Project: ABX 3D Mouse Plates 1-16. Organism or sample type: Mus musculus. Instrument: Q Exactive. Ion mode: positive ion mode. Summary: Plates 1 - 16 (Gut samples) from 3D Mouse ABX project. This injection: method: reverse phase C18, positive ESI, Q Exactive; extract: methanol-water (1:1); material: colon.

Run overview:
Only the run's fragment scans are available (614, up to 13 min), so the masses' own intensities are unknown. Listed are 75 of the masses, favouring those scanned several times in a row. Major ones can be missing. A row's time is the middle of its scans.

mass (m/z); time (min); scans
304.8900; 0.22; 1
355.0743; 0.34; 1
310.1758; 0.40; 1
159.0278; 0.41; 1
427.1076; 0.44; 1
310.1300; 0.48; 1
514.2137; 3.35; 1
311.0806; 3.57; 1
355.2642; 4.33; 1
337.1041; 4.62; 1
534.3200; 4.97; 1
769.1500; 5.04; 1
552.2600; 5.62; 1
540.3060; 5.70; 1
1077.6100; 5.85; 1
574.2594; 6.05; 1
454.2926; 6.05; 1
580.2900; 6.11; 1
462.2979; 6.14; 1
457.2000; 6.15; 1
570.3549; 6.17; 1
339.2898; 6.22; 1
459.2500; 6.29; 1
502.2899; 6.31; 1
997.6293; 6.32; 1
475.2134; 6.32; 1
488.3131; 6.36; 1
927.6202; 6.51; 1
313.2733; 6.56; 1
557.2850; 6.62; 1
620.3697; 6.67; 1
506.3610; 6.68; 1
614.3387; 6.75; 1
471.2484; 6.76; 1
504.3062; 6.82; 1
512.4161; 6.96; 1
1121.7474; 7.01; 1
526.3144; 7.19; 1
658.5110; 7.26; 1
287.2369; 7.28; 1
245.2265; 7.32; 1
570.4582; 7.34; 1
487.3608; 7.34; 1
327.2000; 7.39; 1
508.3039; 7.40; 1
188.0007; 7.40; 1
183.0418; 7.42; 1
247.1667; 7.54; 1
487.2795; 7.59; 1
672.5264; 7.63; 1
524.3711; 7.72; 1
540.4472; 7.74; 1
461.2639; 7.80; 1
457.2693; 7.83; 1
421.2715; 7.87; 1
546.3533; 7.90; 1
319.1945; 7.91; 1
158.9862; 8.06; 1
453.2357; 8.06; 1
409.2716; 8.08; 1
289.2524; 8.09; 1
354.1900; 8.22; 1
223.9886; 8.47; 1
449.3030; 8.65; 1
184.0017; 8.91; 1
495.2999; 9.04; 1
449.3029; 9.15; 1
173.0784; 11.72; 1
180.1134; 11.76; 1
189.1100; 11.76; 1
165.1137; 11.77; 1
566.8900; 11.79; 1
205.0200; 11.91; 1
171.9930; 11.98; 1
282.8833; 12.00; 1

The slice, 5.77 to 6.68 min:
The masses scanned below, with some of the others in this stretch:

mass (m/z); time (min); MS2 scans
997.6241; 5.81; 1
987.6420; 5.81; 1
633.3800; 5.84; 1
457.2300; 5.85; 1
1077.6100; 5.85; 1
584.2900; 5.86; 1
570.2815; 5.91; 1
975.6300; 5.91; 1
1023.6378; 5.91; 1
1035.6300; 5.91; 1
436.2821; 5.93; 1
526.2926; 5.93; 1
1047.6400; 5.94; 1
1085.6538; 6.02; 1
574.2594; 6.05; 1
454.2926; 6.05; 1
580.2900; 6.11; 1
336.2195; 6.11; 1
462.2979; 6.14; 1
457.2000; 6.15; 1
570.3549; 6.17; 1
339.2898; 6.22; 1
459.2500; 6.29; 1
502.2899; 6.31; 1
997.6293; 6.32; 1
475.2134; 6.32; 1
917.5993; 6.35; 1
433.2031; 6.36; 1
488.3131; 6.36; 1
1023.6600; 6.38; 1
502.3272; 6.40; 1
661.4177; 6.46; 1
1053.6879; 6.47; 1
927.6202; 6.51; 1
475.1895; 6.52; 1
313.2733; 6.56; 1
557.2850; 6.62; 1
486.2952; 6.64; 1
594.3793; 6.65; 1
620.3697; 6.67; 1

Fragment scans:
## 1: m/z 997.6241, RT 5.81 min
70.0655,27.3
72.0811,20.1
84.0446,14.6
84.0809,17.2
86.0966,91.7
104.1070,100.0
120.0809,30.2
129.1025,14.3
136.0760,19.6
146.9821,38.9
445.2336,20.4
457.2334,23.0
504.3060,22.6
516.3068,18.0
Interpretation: By mass alone: 136.0760 C8H10NO+, 129.1025 C6H13N2O+, 120.0809 C8H10N+, 104.1070 C5H14NO+, 86.0966 C5H12N+, 84.0809 C5H10N+, 84.0446 C4H6NO+, 72.0811 C4H10N+, 70.0655 C4H8N+. No confident formula. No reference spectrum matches.

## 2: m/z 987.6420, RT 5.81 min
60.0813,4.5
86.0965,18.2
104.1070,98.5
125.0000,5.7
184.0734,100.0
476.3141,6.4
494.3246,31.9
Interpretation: Tentative composition C48H97N2O14P2+. Confidence 0.88.
Peaks: 494.3246 C24H49NO7P+; 476.3141 C24H47NO6P+; 184.0734 C5H15NO4P+; 125.0000 C2H6O4P+; 104.1070 C5H14NO+; 86.0965 C5H12N+; 60.0813 C3H10N+

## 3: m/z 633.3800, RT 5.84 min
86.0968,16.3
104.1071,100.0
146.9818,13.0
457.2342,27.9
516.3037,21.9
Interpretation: By mass alone: 104.1071 C5H14NO+, 86.0968 C5H12N+. No confident formula. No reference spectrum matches.

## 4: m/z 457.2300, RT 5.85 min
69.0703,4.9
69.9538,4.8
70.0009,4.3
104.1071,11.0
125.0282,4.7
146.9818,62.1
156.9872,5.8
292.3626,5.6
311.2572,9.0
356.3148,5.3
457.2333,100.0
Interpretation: By mass alone: 104.1071 C5H14NO+, 69.0703 C5H9+. No confident formula. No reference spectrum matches.

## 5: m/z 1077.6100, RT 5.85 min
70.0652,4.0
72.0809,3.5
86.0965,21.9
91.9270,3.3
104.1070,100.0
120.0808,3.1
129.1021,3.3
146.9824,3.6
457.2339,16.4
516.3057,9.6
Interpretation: By mass alone: 104.1070 C5H14NO+, 86.0965 C5H12N+. No confident formula. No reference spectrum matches.

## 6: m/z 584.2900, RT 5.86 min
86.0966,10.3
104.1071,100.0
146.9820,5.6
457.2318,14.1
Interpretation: Tentatively the lipid LPC 20:4 or its isomer PC O-20:4 (C28H50NO7P, [M+K]+). The selected precursor is its M+2 isotope peak. Confidence 0.50.

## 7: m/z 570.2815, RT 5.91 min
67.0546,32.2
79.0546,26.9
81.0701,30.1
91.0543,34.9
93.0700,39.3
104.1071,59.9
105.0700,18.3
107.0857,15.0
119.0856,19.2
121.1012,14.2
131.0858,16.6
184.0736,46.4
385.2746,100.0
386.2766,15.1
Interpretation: Tentatively the lipid LPS 22:6 (C28H44NO9P, [M+H]+). This scan alone may not settle the call. Confidence 0.67.
Peaks: 385.2746 C25H37O3+; 184.0736 C5H15NO4P+; 131.0858 C10H11+; 121.1012 C9H13+; 119.0856 C9H11+; 107.0857 C8H11+; 105.0700 C8H9+; 104.1071 C5H14NO+; 93.0700 C7H9+; 91.0543 C7H7+; 81.0701 C6H9+; 79.0546 C6H7+; 67.0546 C5H7+

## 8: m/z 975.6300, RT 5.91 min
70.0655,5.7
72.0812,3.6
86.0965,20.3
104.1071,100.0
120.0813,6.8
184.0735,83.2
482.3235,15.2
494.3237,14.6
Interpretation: By mass alone: 120.0813 C8H10N+, 104.1071 C5H14NO+, 86.0965 C5H12N+, 70.0655 C4H8N+. No confident formula. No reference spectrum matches.

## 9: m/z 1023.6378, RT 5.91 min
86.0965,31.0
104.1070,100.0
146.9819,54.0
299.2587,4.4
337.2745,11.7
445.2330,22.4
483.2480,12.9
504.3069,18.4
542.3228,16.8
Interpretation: By mass alone: 104.1070 C5H14NO+, 86.0965 C5H12N+. No confident formula. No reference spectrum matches.

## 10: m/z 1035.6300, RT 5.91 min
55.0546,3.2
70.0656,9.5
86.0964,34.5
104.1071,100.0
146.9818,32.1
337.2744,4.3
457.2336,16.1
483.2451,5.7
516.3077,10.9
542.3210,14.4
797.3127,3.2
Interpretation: By mass alone: 104.1071 C5H14NO+, 86.0964 C5H12N+, 70.0656 C4H8N+. No confident formula. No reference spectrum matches.

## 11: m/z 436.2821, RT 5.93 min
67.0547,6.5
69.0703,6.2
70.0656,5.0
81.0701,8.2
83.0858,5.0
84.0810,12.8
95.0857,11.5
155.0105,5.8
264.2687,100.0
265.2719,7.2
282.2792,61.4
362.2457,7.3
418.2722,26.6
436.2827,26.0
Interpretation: Probably LPE O-16:2, C21H42NO6P, as [M+H]+. Confidence 0.75.
Peaks: 436.2827 C21H43NO6P+ precursor; 418.2722 C21H41NO5P+ loss of H2O; 362.2457 C18H37NO4P+ loss of C3H6O2; 282.2792 C18H36NO+; 264.2687 C18H34N+; 155.0105 C3H8O5P+; 95.0857 C7H11+; 84.0810 C5H10N+; 83.0858 C6H11+; 81.0701 C6H9+; 70.0656 C4H8N+; 69.0703 C5H9+; 67.0547 C5H7+

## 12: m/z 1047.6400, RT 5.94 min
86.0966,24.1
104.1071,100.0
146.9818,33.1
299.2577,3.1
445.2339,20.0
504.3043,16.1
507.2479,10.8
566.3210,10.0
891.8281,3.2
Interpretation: By mass alone: 104.1071 C5H14NO+, 86.0966 C5H12N+. No confident formula. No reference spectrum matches.

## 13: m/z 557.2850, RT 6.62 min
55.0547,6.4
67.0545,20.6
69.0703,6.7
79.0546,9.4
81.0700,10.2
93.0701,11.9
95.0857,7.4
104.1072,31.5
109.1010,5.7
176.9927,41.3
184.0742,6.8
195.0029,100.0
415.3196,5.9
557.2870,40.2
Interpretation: Tentatively the lipid LPG 20:3 (C26H47O9P, [M+Na]+). Confidence 0.54.
Peaks: 557.2870 C26H47NaO9P+ precursor; 415.3196 C25H44NaO3+; 195.0029 C3H9NaO6P+; 176.9927 C3H7NaO5P+; 109.1010 C8H13+; 95.0857 C7H11+; 93.0701 C7H9+; 81.0700 C6H9+; 79.0546 C6H7+; 69.0703 C5H9+; 67.0545 C5H7+; 55.0547 C4H7+

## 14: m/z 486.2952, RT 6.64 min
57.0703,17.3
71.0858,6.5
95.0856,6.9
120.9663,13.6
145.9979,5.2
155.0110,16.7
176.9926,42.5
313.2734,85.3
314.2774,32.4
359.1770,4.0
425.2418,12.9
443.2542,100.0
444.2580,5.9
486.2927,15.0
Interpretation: Probably LPE O-18:2, C23H46NO6P, as [M+Na]+. Confidence 0.84.
Peaks: 486.2927 C23H46NNaO6P+ precursor; 443.2542 C21H41NaO6P+ loss of C2H5N; 425.2418 C21H39NaO5P+ loss of C2H7NO; 313.2734 C19H37O3+; 176.9926 C3H7NaO5P+; 145.9979 C2H6NNaO3P+; 95.0856 C7H11+; 71.0858 C5H11+; 57.0703 C4H9+

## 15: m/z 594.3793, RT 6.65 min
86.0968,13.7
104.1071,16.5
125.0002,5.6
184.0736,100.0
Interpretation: Tentatively the lipid PC 21:1;O (C29H56NO9P, [M+H]+). Confidence 0.54.
Peaks: 184.0736 C5H15NO4P+; 125.0002 C2H6O4P+; 104.1071 C5H14NO+; 86.0968 C5H12N+

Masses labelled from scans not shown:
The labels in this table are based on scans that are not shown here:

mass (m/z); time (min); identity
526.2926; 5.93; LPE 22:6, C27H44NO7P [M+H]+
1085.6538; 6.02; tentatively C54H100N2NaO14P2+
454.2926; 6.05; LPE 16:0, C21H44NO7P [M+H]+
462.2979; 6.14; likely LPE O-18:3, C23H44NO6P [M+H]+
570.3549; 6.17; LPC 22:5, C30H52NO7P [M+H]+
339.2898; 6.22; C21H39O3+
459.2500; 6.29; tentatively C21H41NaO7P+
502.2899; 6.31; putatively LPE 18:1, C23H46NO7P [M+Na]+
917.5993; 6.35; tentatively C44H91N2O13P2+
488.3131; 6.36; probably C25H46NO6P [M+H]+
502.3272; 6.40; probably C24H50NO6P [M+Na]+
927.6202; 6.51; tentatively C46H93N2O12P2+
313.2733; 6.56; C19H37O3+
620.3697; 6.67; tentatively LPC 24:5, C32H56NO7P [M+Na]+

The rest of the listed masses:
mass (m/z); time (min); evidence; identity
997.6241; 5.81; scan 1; unknown
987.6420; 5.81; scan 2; tentatively C48H97N2O14P2+
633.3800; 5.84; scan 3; unknown
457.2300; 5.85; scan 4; unknown
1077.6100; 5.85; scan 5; unknown
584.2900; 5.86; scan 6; perhaps an isotope peak of C28H50KNO7P+
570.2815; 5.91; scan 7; tentatively LPS 22:6, C28H44NO9P [M+H]+
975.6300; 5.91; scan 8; unknown
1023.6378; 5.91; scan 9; unknown
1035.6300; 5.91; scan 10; unknown
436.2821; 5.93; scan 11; likely LPE O-16:2, C21H42NO6P [M+H]+
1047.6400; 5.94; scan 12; unknown
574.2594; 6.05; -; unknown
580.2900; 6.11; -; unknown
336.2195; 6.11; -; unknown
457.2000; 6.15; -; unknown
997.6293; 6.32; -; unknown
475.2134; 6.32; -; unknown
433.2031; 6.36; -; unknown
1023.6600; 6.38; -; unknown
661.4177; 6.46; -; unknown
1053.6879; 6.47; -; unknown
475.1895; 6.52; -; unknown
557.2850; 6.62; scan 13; tentatively LPG 20:3, C26H47O9P [M+Na]+
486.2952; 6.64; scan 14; likely LPE O-18:2, C23H46NO6P [M+Na]+
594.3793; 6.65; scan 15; tentatively PC 21:1;O, C29H56NO9P [M+H]+